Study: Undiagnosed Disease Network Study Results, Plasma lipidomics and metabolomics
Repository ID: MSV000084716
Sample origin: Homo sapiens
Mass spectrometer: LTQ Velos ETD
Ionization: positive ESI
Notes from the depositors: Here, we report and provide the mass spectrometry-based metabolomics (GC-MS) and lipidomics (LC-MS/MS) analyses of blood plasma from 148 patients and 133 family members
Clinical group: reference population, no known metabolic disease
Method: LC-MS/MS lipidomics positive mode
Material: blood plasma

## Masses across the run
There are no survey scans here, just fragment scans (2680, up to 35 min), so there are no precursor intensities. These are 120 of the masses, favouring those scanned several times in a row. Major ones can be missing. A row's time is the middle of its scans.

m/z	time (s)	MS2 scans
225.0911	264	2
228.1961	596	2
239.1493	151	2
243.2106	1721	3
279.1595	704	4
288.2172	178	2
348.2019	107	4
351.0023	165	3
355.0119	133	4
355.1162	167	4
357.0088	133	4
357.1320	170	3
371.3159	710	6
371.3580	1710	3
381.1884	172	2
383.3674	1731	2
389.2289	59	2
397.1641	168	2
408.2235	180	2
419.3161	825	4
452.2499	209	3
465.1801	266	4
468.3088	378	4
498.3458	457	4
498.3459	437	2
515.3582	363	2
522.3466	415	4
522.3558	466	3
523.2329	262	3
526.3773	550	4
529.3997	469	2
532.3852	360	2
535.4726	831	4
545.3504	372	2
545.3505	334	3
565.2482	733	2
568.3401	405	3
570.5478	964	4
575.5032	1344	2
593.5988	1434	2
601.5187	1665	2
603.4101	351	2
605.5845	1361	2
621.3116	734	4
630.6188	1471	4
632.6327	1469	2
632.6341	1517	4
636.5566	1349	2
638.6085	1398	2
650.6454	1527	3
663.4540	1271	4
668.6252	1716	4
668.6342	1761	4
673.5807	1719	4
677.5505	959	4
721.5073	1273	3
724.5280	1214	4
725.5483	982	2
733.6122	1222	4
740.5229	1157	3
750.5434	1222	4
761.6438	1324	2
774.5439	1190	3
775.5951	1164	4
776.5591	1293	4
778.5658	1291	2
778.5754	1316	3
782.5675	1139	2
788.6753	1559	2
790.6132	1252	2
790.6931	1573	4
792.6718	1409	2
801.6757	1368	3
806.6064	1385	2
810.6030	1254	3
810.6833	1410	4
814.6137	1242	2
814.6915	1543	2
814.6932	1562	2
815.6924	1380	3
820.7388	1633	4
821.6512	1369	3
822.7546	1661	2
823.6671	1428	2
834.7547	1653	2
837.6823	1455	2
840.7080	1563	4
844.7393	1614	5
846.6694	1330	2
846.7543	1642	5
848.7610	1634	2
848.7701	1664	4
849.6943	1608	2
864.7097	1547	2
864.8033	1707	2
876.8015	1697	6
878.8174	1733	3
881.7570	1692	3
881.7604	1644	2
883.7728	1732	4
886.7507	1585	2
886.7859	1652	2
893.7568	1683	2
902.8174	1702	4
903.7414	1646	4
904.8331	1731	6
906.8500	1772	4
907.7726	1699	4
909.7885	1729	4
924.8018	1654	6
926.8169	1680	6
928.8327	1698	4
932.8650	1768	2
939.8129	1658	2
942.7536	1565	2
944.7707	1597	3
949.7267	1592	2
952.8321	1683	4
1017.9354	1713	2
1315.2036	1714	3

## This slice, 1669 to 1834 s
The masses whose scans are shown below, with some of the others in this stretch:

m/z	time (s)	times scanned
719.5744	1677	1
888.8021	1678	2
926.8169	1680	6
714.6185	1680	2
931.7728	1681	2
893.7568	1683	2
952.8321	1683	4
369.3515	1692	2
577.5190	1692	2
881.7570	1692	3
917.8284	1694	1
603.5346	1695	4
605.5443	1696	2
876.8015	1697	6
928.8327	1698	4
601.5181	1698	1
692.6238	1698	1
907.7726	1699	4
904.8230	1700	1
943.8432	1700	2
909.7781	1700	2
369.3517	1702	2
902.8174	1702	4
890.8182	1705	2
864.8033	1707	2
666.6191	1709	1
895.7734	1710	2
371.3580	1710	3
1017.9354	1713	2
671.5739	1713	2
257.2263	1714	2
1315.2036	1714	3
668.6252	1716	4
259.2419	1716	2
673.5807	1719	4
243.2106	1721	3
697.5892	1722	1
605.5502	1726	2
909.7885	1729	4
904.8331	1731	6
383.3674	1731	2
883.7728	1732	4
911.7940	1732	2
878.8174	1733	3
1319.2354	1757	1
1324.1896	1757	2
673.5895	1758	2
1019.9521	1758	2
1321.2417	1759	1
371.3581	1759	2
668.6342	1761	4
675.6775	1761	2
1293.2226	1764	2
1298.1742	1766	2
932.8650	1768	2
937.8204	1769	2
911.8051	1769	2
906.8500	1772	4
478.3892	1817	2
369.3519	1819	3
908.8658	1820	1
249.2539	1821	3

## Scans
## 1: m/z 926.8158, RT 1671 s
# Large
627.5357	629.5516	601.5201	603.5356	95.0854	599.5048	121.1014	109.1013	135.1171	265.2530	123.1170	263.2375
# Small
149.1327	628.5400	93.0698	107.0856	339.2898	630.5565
triacylglycerol; TG 56:5; C59H104O6; [M+NH4]+. Only the total of carbons and double bonds is known.
Annotated peaks: 629.5516 C41H73O4+; 627.5357 C41H71O4+; 603.5356 C39H71O4+; 601.5201 C39H69O4+; 599.5048 C39H67O4+; 339.2898 C21H39O3+; 265.2530 C18H33O+; 263.2375 C18H31O+; 149.1327 C11H17+; 135.1171 C10H15+; 123.1170 C9H15+; 121.1014 C9H13+; 109.1013 C8H13+; 107.0856 C8H11+; 95.0854 C7H11+; 93.0698 C7H9+

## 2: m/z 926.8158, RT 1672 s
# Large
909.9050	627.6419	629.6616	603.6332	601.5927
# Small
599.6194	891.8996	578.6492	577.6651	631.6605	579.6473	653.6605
Best ion formula, uncertain: C59H108NO6+. This scan alone may not settle the call.

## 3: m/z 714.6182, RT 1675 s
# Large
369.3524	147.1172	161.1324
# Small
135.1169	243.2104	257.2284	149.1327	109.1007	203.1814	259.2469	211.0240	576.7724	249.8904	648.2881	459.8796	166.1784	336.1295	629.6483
cholesteryl ester; CE 22:6; C49H76O2; [M+NH4]+.
Annotated peaks: 369.3524 C27H45+; 243.2104 C18H27+; 161.1324 C12H17+; 149.1327 C11H17+; 147.1172 C11H15+; 135.1169 C10H15+; 109.1007 C8H13+

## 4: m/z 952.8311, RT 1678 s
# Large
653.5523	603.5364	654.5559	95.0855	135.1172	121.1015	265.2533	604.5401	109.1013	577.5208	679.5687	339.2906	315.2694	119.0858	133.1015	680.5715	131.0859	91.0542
Level 3: TG 58:6 | C61H106O6 | [M+NH4]+. Sum composition; the individual chains are not resolved.
Annotated peaks: 679.5687 C45H75O4+; 653.5523 C43H73O4+; 603.5364 C39H71O4+; 577.5208 C37H69O4+; 339.2906 C21H39O3+; 315.2694 C22H35O+; 265.2533 C18H33O+; 135.1172 C10H15+; 133.1015 C10H13+; 131.0859 C10H11+; 121.1015 C9H13+; 119.0858 C9H11+; 109.1013 C8H13+; 95.0855 C7H11+; 91.0542 C7H7+

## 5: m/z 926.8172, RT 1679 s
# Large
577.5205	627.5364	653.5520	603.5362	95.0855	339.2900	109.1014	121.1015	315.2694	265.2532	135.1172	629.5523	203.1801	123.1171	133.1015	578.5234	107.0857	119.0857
Lipid: TG 56:5 (C59H104O6, [M+NH4]+).
Annotated peaks: 653.5520 C43H73O4+; 629.5523 C41H73O4+; 627.5364 C41H71O4+; 603.5362 C39H71O4+; 577.5205 C37H69O4+; 339.2900 C21H39O3+; 315.2694 C22H35O+; 265.2532 C18H33O+; 203.1801 C15H23+; 135.1172 C10H15+; 133.1015 C10H13+; 123.1171 C9H15+; 121.1015 C9H13+; 119.0857 C9H11+; 109.1014 C8H13+; 107.0857 C8H11+; 95.0855 C7H11+

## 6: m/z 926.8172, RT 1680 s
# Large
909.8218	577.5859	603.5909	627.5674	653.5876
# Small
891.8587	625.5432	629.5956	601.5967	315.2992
Best ion formula, uncertain: C59H108NO6+.

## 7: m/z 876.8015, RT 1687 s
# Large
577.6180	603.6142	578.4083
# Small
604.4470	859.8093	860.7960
Best ion formula, uncertain: C55H106NO6+.

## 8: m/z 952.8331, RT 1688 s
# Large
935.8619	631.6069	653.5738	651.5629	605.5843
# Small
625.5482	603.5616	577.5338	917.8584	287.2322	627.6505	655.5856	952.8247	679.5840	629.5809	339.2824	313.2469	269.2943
The ion is C61H110NO6+. This scan alone may not settle the call.

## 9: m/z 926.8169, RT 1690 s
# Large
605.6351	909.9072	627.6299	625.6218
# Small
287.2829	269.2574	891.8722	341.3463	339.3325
Best ion formula, uncertain: C59H108NO6+. This scan alone may not settle the call.

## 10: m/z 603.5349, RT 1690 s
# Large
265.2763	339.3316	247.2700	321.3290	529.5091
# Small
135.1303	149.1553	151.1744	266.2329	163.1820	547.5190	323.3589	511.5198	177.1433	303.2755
Best ion formula, uncertain: C39H71O4+. This scan alone may not settle the call. Much of the strong signal is not assigned to this ion.

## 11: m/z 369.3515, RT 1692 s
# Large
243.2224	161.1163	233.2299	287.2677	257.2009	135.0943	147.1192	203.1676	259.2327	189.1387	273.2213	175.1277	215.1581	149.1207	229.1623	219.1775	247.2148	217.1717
The ion is C27H45+. This scan alone may not settle the call. Much of the strong signal is not assigned to this ion.

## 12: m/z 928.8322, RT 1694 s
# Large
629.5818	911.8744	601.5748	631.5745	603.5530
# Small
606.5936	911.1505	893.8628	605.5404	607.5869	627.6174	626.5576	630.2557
Best ion formula, uncertain: C59H110NO6+. This scan alone may not settle the call.

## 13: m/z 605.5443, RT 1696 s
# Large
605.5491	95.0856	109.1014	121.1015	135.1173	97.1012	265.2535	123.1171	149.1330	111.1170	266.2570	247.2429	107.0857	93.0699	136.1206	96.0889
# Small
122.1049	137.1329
Low-mass fragments fit 149.1330 C11H17+, 137.1329 C10H17+, 135.1173 C10H15+, 123.1171 C9H15+, 121.1015 C9H13+, 111.1170 C8H15+, 109.1014 C8H13+, 107.0857 C8H11+, 97.1012 C7H13+, 95.0856 C7H11+, 93.0699 C7H9+.

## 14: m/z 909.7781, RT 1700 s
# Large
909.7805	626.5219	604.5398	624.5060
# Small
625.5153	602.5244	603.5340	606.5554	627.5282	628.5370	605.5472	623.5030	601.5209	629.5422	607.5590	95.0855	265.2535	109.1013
Best ion formula, uncertain: C57H104NaO6+. What was isolated is the M+2 isotope of that ion.

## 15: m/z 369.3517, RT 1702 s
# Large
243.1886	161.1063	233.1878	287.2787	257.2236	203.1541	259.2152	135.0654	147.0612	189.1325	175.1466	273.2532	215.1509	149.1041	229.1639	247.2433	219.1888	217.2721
Best ion formula, uncertain: C27H45+. This scan alone may not settle the call. Much of the strong signal is not assigned to this ion.

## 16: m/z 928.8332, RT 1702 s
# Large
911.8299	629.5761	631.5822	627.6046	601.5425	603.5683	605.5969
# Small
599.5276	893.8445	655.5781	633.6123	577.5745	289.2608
Best ion formula, uncertain: C59H110NO6+.
Annotated peaks: 911.8299 C59H109NO5+•; 629.5761 C41H75NO3+•; 601.5425 C36H73O6+

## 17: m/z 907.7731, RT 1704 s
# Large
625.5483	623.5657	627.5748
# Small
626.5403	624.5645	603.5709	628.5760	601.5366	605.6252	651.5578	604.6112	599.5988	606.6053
The ion is C57H104NaO6+. This scan alone may not settle the call.

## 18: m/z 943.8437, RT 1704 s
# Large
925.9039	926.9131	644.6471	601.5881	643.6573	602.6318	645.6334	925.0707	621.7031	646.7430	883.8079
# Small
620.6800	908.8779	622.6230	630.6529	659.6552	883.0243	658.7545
The ion is C59H111N2O6+. Another ion of the same compound would help confirm this.

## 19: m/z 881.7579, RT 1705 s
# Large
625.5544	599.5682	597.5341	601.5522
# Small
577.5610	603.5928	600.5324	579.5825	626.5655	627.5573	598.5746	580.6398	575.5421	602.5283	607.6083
The ion is C55H102NaO6+. This scan alone may not settle the call.

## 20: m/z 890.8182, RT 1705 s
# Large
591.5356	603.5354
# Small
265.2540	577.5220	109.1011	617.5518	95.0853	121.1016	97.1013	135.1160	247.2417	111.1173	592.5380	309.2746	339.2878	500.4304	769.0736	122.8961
triacylglycerol; TG 53:2; C56H104O6; [M+NH4]+.
Annotated peaks: 617.5518 C40H73O4+; 603.5354 C39H71O4+; 591.5356 C38H71O4+; 577.5220 C37H69O4+; 500.4304 C29H58NO5+; 265.2540 C18H33O+; 247.2417 C18H31+; 135.1160 C10H15+; 121.1016 C9H13+; 111.1173 C8H15+; 109.1011 C8H13+; 97.1013 C7H13+; 95.0853 C7H11+

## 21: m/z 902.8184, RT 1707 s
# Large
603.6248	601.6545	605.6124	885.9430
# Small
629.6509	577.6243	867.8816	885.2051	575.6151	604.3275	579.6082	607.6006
The ion is C57H108NO6+.

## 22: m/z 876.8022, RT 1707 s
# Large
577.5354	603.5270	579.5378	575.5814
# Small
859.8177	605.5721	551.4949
The ion is C55H106NO6+.

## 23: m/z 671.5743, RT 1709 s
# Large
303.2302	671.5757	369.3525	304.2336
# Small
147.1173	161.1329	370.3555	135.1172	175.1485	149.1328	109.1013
Tentatively the lipid CE 18:2 (C45H76O2, [M+Na]+).
Annotated peaks: 671.5757 precursor; 369.3525 C27H45+; 303.2302 C18H32NaO2+; 161.1329 C12H17+; 147.1173 C11H15+

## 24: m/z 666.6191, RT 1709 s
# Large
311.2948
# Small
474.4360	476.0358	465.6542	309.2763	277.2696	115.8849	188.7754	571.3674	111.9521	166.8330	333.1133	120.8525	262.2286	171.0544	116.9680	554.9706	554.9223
Comes out with scan 23, and together they fit one molecule, C45H76O2, as [M+Na]+ there and [M+NH4]+ here. Tentatively the lipid CE 18:2 (C45H76O2, [M+NH4]+). This scan alone may not settle the call.
Annotated peaks: 311.2948 C20H39O2+

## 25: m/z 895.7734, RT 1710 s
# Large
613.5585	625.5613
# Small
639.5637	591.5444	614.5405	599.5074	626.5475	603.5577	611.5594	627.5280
Elutes with scan 20, and together they fit one molecule, C56H104O6, as [M+NH4]+ there and [M+Na]+ here. That would make the ion C56H104NaO6+.
Annotated peaks: 613.5585 C41H73O3+; 611.5594 C38H75O5+; 603.5577 C36H75O6+

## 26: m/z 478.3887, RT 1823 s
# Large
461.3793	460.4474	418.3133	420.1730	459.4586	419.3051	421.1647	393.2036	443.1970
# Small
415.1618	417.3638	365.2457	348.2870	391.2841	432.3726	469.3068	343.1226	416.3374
Best ion formula, uncertain: C29H52NO4+. This scan alone may not settle the call. Much of the strong signal is not assigned to this ion.

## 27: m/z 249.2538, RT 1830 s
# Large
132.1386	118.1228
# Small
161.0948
Low-mass fragments fit 132.1386 C7H18NO+, 118.1228 C6H16NO+.

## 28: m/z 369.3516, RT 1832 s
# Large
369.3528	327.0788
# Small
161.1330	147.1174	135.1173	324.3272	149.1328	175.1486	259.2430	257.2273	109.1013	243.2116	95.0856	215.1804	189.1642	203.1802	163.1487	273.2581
The ion is C27H45+. Likely class: Steroids and steroid derivatives.
Annotated peaks: 369.3528 precursor; 273.2581 C20H33+; 259.2430 C19H31+; 257.2273 C19H29+; 243.2116 C18H27+; 215.1804 C16H23+; 203.1802 C15H23+; 189.1642 C14H21+; 175.1486 C13H19+; 163.1487 C12H19+; 161.1330 C12H17+; 149.1328 C11H17+; 147.1174 C11H15+; 135.1173 C10H15+; 109.1013 C8H13+; 95.0856 C7H11+

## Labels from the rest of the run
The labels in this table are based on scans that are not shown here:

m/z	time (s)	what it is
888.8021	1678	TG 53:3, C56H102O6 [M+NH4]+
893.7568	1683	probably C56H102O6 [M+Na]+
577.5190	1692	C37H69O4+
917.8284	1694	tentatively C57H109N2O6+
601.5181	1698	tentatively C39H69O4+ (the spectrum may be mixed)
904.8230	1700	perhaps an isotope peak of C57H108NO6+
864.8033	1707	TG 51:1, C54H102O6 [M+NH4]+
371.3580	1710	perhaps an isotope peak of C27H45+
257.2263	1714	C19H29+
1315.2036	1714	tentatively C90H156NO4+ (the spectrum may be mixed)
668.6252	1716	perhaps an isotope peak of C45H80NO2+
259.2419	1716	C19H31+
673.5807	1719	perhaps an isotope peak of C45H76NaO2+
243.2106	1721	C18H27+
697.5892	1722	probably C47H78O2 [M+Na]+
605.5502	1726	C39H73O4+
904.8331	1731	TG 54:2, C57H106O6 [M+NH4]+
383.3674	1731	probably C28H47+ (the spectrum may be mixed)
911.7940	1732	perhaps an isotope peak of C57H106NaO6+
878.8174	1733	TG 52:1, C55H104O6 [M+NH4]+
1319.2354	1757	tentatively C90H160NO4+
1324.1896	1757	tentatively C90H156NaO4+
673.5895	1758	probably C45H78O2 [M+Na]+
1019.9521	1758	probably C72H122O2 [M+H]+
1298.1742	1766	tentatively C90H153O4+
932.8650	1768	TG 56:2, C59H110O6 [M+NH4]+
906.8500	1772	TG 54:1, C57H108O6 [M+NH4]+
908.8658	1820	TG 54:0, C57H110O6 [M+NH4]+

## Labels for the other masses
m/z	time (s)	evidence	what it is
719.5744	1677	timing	probably [M+Na]+ of the molecule that gives 714.6185 (CE 22:6)
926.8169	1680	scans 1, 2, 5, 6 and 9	TG 56:5, C59H104O6 [M+NH4]+
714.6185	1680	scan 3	CE 22:6, C49H76O2 [M+NH4]+
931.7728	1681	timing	probably [M+Na]+ of the molecule that gives 926.8169 (TG 56:5)
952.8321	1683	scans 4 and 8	TG 58:6, C61H106O6 [M+NH4]+
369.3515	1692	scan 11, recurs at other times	probably C27H45+ (the spectrum may be mixed) (perhaps background, or a peak's tail)
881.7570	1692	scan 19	probably C55H102NaO6+
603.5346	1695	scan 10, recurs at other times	tentatively C39H71O4+ (the spectrum may be mixed) (perhaps background, or a peak's tail)
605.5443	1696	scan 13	unknown
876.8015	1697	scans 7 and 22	tentatively C55H106NO6+
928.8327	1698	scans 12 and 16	tentatively C59H110NO6+
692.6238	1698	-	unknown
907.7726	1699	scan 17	probably C57H104NaO6+
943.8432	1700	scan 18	probably C59H111N2O6+
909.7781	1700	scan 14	perhaps an isotope peak of C57H104NaO6+
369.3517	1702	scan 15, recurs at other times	tentatively C27H45+ (the spectrum may be mixed) (perhaps background, or a peak's tail)
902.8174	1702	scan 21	probably C57H108NO6+
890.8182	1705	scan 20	TG 53:2, C56H104O6 [M+NH4]+
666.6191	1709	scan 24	tentatively CE 18:2, C45H76O2 [M+NH4]+
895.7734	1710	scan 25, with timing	probably [M+Na]+ of the molecule that gives 890.8182 (TG 53:2)
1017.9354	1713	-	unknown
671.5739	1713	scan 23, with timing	probably [M+Na]+ of the molecule that gives 666.6191 (tentatively CE 18:2)
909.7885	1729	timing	probably [M+Na]+ of the molecule that gives 904.8331 (TG 54:2)
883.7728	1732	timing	probably [M+Na]+ of the molecule that gives 878.8174 (TG 52:1)
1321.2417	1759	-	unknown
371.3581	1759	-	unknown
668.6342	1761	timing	probably [M+NH4]+ of the molecule that gives 673.5895 (C45H78O2)
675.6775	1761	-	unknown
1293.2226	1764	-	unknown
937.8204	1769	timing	probably [M+Na]+ of the molecule that gives 932.8650 (TG 56:2)
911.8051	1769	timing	probably [M+Na]+ of the molecule that gives 906.8500 (TG 54:1)
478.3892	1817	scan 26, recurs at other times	tentatively C29H52NO4+ (the spectrum may be mixed) (perhaps background, or a peak's tail)
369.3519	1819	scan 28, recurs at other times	C27H45+ (perhaps background, or a peak's tail)
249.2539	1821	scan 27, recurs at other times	unknown (perhaps background, or a peak's tail)

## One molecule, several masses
- At 1680 s, 2 masses probably come from one molecule, TG 56:5 (C59H104O6): 926.8169 [M+NH4]+ and 931.7728 [M+Na]+.
- At 1680 s, 2 masses probably come from one molecule, CE 22:6 (C49H76O2): 714.6185 [M+NH4]+ and 719.5744 [M+Na]+.
- At 1705 s, 2 masses probably come from one molecule, TG 53:2 (C56H104O6): 890.8182 [M+NH4]+ and 895.7734 [M+Na]+.
- At 1709 s, 2 masses probably come from one molecule, tentatively CE 18:2 (C45H76O2): 666.6191 [M+NH4]+ and 671.5739 [M+Na]+.
- At 1731 s, 2 masses probably come from one molecule, TG 54:2 (C57H106O6): 904.8331 [M+NH4]+ and 909.7885 [M+Na]+.
- At 1733 s, 2 masses probably come from one molecule, TG 52:1 (C55H104O6): 878.8174 [M+NH4]+ and 883.7728 [M+Na]+.
- At 1758 s, 2 masses probably come from one molecule, C45H78O2: 673.5895 [M+Na]+ and 668.6342 [M+NH4]+.
- At 1768 s, 2 masses probably come from one molecule, TG 56:2 (C59H110O6): 932.8650 [M+NH4]+ and 937.8204 [M+Na]+.
- At 1772 s, 2 masses probably come from one molecule, TG 54:1 (C57H108O6): 906.8500 [M+NH4]+ and 911.8051 [M+Na]+.